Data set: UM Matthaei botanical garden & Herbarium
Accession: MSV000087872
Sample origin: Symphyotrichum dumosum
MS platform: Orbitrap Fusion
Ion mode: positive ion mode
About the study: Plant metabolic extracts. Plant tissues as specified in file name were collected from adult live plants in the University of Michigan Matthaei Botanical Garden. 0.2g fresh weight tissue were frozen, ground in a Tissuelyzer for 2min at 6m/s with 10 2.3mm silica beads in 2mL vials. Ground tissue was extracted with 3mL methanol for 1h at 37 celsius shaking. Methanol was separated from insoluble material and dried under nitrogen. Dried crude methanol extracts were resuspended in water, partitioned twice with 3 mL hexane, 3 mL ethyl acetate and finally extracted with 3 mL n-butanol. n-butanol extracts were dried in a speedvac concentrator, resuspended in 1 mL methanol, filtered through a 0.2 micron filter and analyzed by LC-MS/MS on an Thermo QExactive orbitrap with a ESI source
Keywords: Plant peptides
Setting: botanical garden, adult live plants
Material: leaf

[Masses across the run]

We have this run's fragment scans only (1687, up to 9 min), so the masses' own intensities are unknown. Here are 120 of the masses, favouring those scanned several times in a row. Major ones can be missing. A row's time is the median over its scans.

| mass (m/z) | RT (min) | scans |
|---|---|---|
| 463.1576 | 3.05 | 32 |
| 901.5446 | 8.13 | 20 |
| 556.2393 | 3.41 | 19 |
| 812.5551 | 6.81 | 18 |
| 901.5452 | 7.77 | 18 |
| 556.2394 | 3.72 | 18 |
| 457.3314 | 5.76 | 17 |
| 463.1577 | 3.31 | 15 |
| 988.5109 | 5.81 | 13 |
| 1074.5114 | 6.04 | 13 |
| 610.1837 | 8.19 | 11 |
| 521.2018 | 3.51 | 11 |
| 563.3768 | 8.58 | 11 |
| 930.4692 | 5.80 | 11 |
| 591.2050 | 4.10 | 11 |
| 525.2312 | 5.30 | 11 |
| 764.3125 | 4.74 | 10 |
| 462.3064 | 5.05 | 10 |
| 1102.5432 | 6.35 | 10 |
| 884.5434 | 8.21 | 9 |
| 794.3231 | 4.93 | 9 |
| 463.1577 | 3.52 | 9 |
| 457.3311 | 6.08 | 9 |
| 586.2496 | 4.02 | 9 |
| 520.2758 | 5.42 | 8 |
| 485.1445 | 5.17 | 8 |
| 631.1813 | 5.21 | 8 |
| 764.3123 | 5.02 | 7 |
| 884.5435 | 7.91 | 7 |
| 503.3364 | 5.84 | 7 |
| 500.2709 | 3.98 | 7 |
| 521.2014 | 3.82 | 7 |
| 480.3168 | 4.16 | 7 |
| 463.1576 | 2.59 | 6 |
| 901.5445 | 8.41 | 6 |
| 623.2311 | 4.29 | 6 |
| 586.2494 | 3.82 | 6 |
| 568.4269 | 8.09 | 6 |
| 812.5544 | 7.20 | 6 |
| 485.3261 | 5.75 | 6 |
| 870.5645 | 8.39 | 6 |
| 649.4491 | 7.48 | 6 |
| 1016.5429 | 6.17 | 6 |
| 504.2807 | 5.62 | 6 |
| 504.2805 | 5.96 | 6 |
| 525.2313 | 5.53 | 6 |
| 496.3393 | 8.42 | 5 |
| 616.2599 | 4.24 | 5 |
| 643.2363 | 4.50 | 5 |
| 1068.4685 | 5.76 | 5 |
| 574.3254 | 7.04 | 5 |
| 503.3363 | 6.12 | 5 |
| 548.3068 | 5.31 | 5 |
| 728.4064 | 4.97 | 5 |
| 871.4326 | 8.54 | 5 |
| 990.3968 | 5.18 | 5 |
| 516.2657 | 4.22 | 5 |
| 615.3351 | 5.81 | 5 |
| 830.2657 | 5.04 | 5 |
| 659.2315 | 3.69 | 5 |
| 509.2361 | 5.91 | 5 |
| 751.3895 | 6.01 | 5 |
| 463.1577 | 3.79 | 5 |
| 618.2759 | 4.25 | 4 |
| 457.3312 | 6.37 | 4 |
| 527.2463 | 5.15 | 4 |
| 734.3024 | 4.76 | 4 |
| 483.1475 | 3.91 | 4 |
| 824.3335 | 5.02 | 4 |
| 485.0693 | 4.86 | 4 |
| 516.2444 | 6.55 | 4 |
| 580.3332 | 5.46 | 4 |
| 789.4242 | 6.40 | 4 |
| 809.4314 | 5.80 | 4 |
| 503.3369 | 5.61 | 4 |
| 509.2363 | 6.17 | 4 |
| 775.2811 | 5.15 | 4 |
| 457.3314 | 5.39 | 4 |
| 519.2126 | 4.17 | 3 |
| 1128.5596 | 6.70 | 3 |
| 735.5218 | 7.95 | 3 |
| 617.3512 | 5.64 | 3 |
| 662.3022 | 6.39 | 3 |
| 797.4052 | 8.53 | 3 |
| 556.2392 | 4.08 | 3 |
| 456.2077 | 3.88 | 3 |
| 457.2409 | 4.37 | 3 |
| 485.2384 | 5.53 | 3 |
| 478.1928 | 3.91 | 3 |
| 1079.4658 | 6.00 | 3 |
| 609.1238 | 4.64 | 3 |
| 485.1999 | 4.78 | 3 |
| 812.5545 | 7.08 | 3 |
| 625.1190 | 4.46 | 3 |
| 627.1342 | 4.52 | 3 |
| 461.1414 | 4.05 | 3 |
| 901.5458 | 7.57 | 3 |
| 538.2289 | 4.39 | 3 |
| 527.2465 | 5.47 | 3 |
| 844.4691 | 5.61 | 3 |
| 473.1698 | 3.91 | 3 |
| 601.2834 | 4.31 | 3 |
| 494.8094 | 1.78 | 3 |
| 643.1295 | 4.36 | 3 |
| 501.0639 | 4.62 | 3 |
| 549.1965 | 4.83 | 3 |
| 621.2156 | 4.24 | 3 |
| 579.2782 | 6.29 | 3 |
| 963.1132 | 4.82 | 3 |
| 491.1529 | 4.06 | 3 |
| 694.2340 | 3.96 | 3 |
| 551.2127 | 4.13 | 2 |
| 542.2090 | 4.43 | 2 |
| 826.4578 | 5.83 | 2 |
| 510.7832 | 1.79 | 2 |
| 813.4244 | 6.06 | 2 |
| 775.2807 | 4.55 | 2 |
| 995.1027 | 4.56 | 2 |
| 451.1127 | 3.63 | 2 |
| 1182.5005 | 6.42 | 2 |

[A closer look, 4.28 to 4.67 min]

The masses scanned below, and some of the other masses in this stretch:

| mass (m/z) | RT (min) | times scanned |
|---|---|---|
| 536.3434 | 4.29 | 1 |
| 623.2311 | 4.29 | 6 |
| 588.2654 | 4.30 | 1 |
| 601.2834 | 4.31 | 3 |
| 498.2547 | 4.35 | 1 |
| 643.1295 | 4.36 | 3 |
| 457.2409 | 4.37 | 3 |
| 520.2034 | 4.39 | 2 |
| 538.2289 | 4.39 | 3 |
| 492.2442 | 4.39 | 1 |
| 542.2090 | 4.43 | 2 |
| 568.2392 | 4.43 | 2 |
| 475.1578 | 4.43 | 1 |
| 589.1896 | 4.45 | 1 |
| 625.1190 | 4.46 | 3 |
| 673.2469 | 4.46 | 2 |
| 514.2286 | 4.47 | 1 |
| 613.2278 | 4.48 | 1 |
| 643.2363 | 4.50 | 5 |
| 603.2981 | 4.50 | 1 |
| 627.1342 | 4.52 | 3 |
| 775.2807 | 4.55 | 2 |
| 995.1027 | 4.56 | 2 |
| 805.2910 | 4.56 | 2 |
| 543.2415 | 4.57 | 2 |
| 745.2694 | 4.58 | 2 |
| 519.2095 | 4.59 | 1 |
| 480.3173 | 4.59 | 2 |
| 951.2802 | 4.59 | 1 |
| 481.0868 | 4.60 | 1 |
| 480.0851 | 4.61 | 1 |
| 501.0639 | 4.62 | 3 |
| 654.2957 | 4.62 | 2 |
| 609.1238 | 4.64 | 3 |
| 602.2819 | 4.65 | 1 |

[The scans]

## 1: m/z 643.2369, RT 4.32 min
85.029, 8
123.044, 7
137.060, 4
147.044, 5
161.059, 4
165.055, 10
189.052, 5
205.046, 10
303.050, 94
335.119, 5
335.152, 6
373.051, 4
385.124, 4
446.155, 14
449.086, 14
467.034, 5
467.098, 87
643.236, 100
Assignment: Tentative composition C31H40NaO13+. Estimated probability 0.68.
Fragment ions: 85.029 C4H5O2+; 123.044 C7H7O2+; 137.060 C8H9O2+; 147.044 C9H7O2+; 161.059 C10H9O2+; 165.055 C9H9O3+; 189.052 C9H10NaO3+; 205.046 C9H10NaO4+; 303.050 C15H11O7+; 335.119 C10H23O12+; 446.155 C21H27NaO9+•; 643.236 C31H40NaO13+ precursor

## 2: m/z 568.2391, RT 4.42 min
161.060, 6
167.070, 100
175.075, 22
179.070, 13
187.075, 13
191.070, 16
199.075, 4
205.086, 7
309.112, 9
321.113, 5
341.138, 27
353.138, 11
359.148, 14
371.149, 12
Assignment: Tentatively Scorzonoside, COc1cc(C2Oc3c(OC)cc(C=CCO)cc3C2CO)cc(OC)c1OC1OC(CO)C(O)C(O)C1O or a related isomer (C27H34O12, [M+NH4]+). Estimated probability 0.52.
Fragment ions: 161.060 C10H9O2+; 167.070 C9H11O3+; 175.075 C11H11O2+; 179.070 C10H11O3+; 187.075 C12H11O2+; 191.070 C11H11O3+; 199.075 C13H11O2+; 205.086 C12H13O3+; 309.112 C19H17O4+; 341.138 C20H21O5+; 359.148 C20H23O6+; 371.149 C21H23O6+
Possible structures for C27H34O12 [M+NH4]+ (probability): Scorzonoside, COc1cc(C2Oc3c(OC)cc(C=CCO)cc3C2CO)cc(OC)c1OC1OC(CO)C(O)C(O)C1O: 13%; COc1cc(C2Oc3c(OC)cc(C=CCO)cc3C2COC2OC(CO)C(O)C(O)C2O)cc(OC)c1O: 4%; something else: 83%

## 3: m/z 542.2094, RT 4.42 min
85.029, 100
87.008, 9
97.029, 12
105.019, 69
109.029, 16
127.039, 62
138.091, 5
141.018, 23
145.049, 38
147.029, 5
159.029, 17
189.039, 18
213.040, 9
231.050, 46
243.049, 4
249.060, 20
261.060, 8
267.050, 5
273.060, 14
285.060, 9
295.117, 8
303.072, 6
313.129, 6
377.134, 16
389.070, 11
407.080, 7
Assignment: Likely formula C21H32O15 ([M+NH4]+, ion C21H36NO15+). Estimated probability 0.90.
Fragment ions: 85.029 C4H5O2+; 87.008 C3H3O3+; 97.029 C5H5O2+; 105.019 C3H5O4+; 109.029 C6H5O2+; 127.039 C6H7O3+; 141.018 C6H5O4+; 145.049 C6H9O4+; 147.029 C5H7O5+; 159.029 C6H7O5+; 189.039 C7H9O6+; 213.040 C9H9O6+; 231.050 C9H11O7+; 243.049 C10H11O7+; 249.060 C9H13O8+; 261.060 C10H13O8+; 267.050 C12H11O7+; 273.060 C11H13O8+; 285.060 C12H13O8+; 295.117 C15H19O6+; 303.072 C12H15O9+; 313.129 C15H21O7+; 377.134 C15H23NO10+•

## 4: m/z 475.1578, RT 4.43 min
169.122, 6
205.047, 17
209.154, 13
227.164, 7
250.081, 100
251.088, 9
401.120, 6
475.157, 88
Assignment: Likely formula C22H28O10 ([M+Na]+, ion C22H28NaO10+). Estimated probability 0.88.
Fragment ions: 169.122 C10H17O2+; 205.047 C9H10NaO4+; 209.154 C13H21O2+; 227.164 C13H23O3+; 250.081 C11H15NaO5+•; 251.088 C11H16NaO5+; 401.120 C19H22NaO8+; 475.157 C22H28NaO10+ precursor

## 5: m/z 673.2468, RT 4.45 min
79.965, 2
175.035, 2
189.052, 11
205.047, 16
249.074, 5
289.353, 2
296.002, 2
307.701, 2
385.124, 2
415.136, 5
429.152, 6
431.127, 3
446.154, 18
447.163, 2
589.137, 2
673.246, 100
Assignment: Likely formula C32H42O14 ([M+Na]+, ion C32H42NaO14+). A better scan would help confirm this. Estimated probability 0.90.
Fragment ions: 189.052 C9H10NaO3+; 205.047 C9H10NaO4+; 249.074 C11H14NaO5+; 296.002 C8H8O12+•; 385.124 C19H22NaO7+; 415.136 C20H24NaO8+; 429.152 C21H26NaO8+; 446.154 C21H27NaO9+•; 673.246 C32H42NaO14+ precursor
Possible structures for C32H42O14 [M+Na]+ (probability): COc1cc(C(O)C(CO)Oc2c(OC)cc(C(O)C(CO)Oc3c(OC)cc(C(C)O)cc3OC)cc2OC)cc(OC)c1O (in silico): 15%; COc1cc(C(O)C(CO)Oc2c(OC)cc(C(O)C(CO)Oc3c(OC)cc(CC(O)CO)cc3OC)cc2OC)ccc1O: 3%; something else: 82%

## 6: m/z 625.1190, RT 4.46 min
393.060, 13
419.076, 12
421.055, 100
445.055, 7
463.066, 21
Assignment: Tentative composition C26H26NO17+. The selected precursor is its M+1 isotope peak.

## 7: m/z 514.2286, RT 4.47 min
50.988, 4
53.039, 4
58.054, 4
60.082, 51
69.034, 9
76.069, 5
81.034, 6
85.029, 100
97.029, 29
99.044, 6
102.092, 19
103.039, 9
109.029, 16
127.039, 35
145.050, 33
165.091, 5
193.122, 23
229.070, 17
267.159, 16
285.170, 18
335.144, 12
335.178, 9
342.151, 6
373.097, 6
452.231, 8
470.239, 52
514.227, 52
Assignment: Ion formula C24H36NO11+; adduct and structure open. Estimated probability 0.97.
Fragment ions: 53.039 C4H5+; 60.082 C3H10N+; 69.034 C4H5O+; 81.034 C5H5O+; 85.029 C4H5O2+; 97.029 C5H5O2+; 99.044 C5H7O2+; 102.092 C5H12NO+; 103.039 C4H7O3+; 109.029 C6H5O2+; 127.039 C6H7O3+; 145.050 C6H9O4+; 165.091 C10H13O2+; 193.122 C12H17O2+; 229.070 C10H13O6+; 267.159 C15H23O4+; 285.170 C15H25O5+; 452.231 C23H34NO8+; 470.239 C23H36NO9+; 514.227 C24H36NO11+ precursor

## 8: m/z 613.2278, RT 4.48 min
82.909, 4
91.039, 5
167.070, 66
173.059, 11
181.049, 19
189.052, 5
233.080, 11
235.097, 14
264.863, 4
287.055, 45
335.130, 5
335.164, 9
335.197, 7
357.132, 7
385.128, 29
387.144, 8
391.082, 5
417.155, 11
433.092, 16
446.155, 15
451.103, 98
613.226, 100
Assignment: Tentative composition C32H37O12+. Estimated probability 0.81. Class: Furanoid lignans. A better scan would help confirm this.
Fragment ions: 91.039 C3H7O3+; 167.070 C9H11O3+; 173.059 C11H9O2+; 181.049 C9H9O4+; 233.080 C13H13O4+; 235.097 C13H15O4+; 287.055 C15H11O6+; 335.164 C22H23O3+; 357.132 C20H21O6+; 385.128 C21H21O7+; 387.144 C21H23O7+; 391.082 C22H15O7+; 417.155 C22H25O8+; 451.103 C24H19O9+; 613.226 C32H37O12+ precursor

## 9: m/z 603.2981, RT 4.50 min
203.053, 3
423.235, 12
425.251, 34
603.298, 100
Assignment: Likely formula C27H48O13 ([M+Na]+, ion C27H48NaO13+). Estimated probability 0.98.
Fragment ions: 203.053 C6H12NaO6+; 423.235 C21H36NaO7+; 425.251 C21H38NaO7+; 603.298 C27H48NaO13+ precursor
Possible structures for C27H48O13 [M+Na]+ (probability): C=CC(C)(CCC=C(C)CCC(OC1OC(CO)C(O)C(O)C1O)C(C)(C)O)OC1OC(CO)C(O)C(O)C1O (in silico): 13%; C=CC(C)(CCC=C(C)CCC(O)C(C)(C)OC1OC(CO)C(O)C(O)C1O)OC1OC(CO)C(O)C(O)C1O (in silico): 5%; something else: 82%

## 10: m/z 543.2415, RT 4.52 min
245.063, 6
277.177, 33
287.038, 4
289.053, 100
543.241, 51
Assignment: Likely formula C24H40O12 ([M+Na]+, ion C24H40NaO12+). Estimated probability 0.94.
Fragment ions: 245.063 C8H14NaO7+; 277.177 C15H26NaO3+; 287.038 C9H12NaO9+; 289.053 C9H14NaO9+; 543.241 C24H40NaO12+ precursor

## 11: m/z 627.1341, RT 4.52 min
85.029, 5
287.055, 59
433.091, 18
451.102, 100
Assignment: Likely formula C30H26O15 ([M+H]+, ion C30H27O15+). Estimated probability 0.99.
Fragment ions: 85.029 C4H5O2+; 287.055 C15H11O6+; 433.091 C24H17O8+; 451.102 C24H19O9+

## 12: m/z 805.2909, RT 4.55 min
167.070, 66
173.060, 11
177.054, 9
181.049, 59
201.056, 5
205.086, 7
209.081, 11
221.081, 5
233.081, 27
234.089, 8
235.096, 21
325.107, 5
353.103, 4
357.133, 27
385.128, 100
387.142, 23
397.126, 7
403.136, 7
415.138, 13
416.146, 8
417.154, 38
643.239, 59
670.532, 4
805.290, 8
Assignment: Ion formula C39H49O18+; adduct and structure open. Estimated probability 0.94. Class: Lignan glycosides.
Fragment ions: 167.070 C9H11O3+; 173.060 C11H9O2+; 177.054 C10H9O3+; 181.049 C9H9O4+; 201.056 C12H9O3+; 205.086 C12H13O3+; 209.081 C11H13O4+; 221.081 C12H13O4+; 233.081 C13H13O4+; 235.096 C13H15O4+; 325.107 C19H17O5+; 353.103 C20H17O6+; 357.133 C20H21O6+; 385.128 C21H21O7+; 387.142 C21H23O7+; 415.138 C22H23O8+; 417.154 C22H25O8+; 643.239 C33H39O13+; 805.290 C39H49O18+ precursor

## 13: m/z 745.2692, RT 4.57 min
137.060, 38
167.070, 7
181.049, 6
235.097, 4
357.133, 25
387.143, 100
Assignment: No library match. Candidate ion formulas, none certain: C37H45O16+, score 0.62; C30H50O19P+, score 0.24; C35H46NaO16+, score 0.11. Top candidate: [M+H]+ of C37H44O16. If C37H45O16+: assigned product ions: 387.143 C21H23O7+, 357.133 C20H21O6+, 235.097 C13H15O4+, 181.049 C9H9O4+, 167.070 C9H11O3+, 137.060 C8H9O2+.

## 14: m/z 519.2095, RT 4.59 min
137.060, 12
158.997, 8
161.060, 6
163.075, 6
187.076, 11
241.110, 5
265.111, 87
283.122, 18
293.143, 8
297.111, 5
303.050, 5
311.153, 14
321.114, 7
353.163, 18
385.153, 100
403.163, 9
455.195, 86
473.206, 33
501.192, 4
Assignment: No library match. Candidate ion formulas, none certain: C24H31N4O9+, score 0.08. Neutral losses: CH2O2 to 473.206, CH2O2 + H2O to 455.195.

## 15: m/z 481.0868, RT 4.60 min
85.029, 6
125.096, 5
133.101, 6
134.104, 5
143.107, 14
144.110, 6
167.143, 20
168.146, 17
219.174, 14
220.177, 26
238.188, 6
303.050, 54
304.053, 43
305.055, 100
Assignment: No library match. No confident formula. Neutral losses: C6H8O6 to 305.055. Fragments with one fitting formula: 133.101 C10H13+, 85.029 C4H5O2+.

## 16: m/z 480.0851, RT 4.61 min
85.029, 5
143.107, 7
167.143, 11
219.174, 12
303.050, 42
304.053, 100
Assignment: Tentative composition C21H19O13+. The selected precursor is its M+1 isotope peak.

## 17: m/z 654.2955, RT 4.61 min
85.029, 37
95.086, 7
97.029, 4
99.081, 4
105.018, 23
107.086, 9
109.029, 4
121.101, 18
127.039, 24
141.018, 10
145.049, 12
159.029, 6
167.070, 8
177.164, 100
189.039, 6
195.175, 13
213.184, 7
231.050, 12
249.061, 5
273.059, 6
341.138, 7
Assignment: Likely formula C28H44O16 ([M+NH4]+, ion C28H48NO16+). Estimated probability 0.97.
Fragment ions: 85.029 C4H5O2+; 95.086 C7H11+; 97.029 C5H5O2+; 99.081 C6H11O+; 105.018 C3H5O4+; 107.086 C8H11+; 109.029 C6H5O2+; 121.101 C9H13+; 127.039 C6H7O3+; 141.018 C6H5O4+; 145.049 C6H9O4+; 159.029 C6H7O5+; 167.070 C9H11O3+; 177.164 C13H21+; 189.039 C7H9O6+; 195.175 C13H23O+; 213.184 C13H25O2+; 231.050 C9H11O7+; 249.061 C9H13O8+; 273.059 C11H13O8+; 341.138 C20H21O5+

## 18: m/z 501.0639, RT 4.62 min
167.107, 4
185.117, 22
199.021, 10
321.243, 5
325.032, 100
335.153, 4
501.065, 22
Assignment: [M+Na]+ of C21H18O13; probably Quercetin-3-O-glucuronide, O=C(O)C1OC(Oc2c(-c3ccc(O)c(O)c3)oc3cc(O)cc(O)c3c2=O)C(O)C(O)C1O or a near isomer. Estimated probability 0.78. Class: Flavonoids.
Fragment ions: 199.021 C6H8NaO6+; 325.032 C15H10NaO7+; 501.065 C21H18NaO13+ precursor

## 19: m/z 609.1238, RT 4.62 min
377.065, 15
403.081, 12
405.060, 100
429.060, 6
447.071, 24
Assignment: Tentative composition C30H25O14+. Estimated probability 0.57.
Fragment ions: 377.065 C21H13O7+; 403.081 C23H15O7+; 405.060 C22H13O8+; 429.060 C24H13O8+; 447.071 C24H15O9+

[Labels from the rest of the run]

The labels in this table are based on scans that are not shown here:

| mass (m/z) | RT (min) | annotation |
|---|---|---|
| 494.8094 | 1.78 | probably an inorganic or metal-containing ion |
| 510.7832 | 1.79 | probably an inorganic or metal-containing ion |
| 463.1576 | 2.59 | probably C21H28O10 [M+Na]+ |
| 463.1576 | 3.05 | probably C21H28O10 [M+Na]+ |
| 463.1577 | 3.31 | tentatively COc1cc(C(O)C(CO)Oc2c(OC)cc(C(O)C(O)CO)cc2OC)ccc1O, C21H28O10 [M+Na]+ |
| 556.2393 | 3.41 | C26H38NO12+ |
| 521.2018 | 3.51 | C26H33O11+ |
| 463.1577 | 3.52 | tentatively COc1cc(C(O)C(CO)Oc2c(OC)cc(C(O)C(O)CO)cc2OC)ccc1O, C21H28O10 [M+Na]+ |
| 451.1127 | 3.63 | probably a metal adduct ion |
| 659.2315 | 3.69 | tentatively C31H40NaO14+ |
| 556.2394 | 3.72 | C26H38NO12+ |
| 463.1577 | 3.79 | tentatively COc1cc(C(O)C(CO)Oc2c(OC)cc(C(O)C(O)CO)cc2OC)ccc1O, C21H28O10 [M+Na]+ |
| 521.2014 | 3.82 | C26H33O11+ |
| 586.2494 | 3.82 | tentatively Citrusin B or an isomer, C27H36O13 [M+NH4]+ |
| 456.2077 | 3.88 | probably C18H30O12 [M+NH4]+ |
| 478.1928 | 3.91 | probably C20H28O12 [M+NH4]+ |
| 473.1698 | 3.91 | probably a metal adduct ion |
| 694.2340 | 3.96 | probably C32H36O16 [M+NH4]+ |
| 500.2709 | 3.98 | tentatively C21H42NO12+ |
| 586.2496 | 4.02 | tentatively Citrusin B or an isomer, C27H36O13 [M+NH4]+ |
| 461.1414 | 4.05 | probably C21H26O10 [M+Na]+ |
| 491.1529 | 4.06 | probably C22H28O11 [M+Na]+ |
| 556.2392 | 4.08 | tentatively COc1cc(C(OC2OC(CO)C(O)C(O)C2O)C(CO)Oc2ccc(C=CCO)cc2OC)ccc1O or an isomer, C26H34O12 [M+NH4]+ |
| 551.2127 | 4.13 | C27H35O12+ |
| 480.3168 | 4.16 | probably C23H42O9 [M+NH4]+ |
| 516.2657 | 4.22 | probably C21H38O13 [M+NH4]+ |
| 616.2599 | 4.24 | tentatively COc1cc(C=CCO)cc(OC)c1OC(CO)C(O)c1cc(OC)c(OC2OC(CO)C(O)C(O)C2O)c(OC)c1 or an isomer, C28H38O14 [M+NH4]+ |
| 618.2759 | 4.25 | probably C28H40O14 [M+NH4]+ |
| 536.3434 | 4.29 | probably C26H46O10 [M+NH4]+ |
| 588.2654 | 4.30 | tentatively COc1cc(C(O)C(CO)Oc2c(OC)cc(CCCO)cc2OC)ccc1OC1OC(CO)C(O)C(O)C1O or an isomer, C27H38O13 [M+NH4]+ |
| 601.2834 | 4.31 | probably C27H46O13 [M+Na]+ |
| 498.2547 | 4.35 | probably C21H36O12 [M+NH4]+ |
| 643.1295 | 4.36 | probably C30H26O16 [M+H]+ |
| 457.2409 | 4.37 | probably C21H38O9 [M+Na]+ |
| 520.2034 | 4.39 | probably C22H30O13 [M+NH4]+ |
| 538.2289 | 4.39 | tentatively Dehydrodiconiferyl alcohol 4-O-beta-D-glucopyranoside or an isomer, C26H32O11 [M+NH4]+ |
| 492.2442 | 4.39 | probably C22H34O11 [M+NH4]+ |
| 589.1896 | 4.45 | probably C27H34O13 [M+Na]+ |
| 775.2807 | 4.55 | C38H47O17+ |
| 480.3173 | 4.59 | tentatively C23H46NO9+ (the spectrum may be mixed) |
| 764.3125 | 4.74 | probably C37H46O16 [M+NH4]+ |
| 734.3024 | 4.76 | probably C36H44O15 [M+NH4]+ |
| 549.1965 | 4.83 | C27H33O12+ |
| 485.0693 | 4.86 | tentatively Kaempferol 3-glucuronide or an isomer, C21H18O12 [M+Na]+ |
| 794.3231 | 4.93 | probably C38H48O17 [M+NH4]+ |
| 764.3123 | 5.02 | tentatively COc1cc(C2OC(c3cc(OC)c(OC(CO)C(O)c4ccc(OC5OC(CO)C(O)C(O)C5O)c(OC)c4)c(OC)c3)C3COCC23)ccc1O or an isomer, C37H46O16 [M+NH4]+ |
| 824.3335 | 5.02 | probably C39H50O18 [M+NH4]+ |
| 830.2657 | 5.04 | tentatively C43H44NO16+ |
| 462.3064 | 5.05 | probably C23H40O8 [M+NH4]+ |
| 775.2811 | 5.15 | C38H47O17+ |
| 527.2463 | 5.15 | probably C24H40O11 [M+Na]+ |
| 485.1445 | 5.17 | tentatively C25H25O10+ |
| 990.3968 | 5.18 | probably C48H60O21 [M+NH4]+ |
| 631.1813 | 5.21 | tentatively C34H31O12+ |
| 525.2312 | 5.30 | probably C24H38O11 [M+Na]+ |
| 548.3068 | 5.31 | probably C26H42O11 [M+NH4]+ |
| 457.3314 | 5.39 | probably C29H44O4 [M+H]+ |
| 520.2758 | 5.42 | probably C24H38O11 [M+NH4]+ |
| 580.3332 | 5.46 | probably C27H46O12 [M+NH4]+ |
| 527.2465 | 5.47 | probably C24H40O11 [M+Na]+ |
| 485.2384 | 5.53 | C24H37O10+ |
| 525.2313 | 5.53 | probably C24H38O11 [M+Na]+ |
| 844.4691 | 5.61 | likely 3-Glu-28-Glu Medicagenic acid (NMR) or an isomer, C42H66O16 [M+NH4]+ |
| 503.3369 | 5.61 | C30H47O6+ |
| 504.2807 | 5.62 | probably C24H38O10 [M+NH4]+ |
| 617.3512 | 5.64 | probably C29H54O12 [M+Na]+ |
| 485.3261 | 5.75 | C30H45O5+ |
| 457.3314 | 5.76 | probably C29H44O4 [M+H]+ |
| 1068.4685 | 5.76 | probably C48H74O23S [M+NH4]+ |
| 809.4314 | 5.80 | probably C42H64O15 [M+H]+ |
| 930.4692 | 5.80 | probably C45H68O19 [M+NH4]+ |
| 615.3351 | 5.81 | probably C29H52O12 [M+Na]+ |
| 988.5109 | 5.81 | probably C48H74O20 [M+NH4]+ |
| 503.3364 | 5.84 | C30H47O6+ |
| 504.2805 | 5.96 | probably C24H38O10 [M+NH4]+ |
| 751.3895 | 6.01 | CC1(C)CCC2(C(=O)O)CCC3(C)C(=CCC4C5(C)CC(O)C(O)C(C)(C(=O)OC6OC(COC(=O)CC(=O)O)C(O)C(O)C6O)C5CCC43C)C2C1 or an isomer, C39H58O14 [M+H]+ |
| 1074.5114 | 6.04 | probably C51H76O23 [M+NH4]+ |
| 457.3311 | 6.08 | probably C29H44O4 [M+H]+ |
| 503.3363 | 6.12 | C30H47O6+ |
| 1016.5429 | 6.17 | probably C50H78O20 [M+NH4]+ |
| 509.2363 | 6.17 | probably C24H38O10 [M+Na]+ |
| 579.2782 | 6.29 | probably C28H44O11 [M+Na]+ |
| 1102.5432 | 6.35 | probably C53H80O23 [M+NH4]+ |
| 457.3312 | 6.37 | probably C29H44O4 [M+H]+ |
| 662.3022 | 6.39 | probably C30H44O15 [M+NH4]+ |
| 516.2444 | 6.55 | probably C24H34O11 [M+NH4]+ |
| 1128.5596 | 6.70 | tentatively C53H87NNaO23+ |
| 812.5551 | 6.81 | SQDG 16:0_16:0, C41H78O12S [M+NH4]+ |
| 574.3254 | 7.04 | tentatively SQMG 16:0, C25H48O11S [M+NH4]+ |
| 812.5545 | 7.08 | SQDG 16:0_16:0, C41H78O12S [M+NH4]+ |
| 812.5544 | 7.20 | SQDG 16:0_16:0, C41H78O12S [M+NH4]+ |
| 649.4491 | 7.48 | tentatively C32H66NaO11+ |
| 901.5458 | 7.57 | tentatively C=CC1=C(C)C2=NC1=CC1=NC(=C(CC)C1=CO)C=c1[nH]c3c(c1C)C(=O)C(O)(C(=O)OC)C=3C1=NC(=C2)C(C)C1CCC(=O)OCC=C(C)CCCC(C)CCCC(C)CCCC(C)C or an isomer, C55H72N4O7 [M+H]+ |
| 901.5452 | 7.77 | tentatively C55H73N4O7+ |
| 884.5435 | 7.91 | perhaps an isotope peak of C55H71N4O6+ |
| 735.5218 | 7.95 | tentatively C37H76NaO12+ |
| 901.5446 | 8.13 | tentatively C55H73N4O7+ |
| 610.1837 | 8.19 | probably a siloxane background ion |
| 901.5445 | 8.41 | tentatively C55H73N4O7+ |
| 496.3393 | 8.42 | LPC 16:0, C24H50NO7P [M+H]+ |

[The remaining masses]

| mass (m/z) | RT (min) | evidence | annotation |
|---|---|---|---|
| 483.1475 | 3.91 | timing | probably [M+Na]+ of the molecule that gives 478.1928 (C20H28O12) |
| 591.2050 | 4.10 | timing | probably [M+Na]+ of the molecule that gives 586.2496 (tentatively Citrusin B or an isomer) |
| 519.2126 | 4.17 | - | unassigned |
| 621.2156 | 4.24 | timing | probably [M+Na]+ of the molecule that gives 616.2599 (C28H38O14) |
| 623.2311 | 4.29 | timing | probably [M+Na]+ of the molecule that gives 618.2759 (C28H40O14) |
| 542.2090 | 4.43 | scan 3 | probably C21H32O15 [M+NH4]+ |
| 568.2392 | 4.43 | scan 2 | tentatively Scorzonoside or an isomer, C27H34O12 [M+NH4]+ |
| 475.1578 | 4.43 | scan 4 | probably C22H28O10 [M+Na]+ |
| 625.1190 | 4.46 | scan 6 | perhaps an isotope peak of C26H26NO17+ |
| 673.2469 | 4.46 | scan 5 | probably C32H42O14 [M+Na]+ |
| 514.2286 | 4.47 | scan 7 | C24H36NO11+ |
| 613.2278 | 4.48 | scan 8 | tentatively C32H37O12+ |
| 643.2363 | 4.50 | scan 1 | tentatively C31H40NaO13+ |
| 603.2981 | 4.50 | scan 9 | probably C27H48O13 [M+Na]+ |
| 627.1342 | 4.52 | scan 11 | probably C30H26O15 [M+H]+ |
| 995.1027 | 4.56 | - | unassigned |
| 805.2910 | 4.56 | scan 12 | C39H49O18+ |
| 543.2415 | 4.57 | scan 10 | probably C24H40O12 [M+Na]+ |
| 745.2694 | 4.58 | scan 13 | unassigned |
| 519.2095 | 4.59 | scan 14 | unassigned |
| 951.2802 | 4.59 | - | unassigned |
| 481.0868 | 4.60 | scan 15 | unassigned |
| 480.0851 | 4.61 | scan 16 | perhaps an isotope peak of C21H19O13+ |
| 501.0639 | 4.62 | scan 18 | likely Quercetin-3-O-glucuronide or an isomer, C21H18O13 [M+Na]+ |
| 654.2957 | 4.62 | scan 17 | probably C28H44O16 [M+NH4]+ |
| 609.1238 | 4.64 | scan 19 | tentatively C30H25O14+ |
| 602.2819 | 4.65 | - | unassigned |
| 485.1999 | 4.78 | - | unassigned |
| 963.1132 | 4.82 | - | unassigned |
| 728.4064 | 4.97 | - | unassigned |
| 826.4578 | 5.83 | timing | probably [M+NH4]+ of the molecule that gives 809.4314 (C42H64O15) |
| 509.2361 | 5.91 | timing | probably [M+Na]+ of the molecule that gives 504.2805 (C24H38O10) |
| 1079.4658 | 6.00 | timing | probably [M+Na]+ of the molecule that gives 1074.5114 (C51H76O23) |
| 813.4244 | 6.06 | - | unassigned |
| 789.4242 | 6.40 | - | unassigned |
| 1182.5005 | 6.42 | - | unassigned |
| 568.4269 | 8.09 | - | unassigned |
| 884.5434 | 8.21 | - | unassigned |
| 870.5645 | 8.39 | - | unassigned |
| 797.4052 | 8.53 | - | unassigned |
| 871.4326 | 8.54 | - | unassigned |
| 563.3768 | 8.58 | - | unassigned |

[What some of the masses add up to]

- At 3.91 min, 2 masses probably come from one molecule, C20H28O12: 478.1928 [M+NH4]+ and 483.1475 [M+Na]+.
- At 4.02 min, 2 masses probably come from one molecule, tentatively Citrusin B or an isomer (C27H36O13): 586.2496 [M+NH4]+ and 591.2050 [M+Na]+.
- At 4.24 min, 2 masses probably come from one molecule, tentatively COc1cc(C=CCO)cc(OC)c1OC(CO)C(O)c1cc(OC)c(OC2OC(CO)C(O)C(O)C2O)c(OC)c1 or an isomer (C28H38O14): 616.2599 [M+NH4]+ and 621.2156 [M+Na]+.
- At 4.25 min, 2 masses probably come from one molecule, C28H40O14: 618.2759 [M+NH4]+ and 623.2311 [M+Na]+.
- At 5.80 min, 2 masses probably come from one molecule, C42H64O15: 809.4314 [M+H]+ and 826.4578 [M+NH4]+.
- At 5.96 min, 2 masses probably come from one molecule, C24H38O10: 504.2805 [M+NH4]+ and 509.2361 [M+Na]+.
- At 6.04 min, 2 masses probably come from one molecule, C51H76O23: 1074.5114 [M+NH4]+ and 1079.4658 [M+Na]+.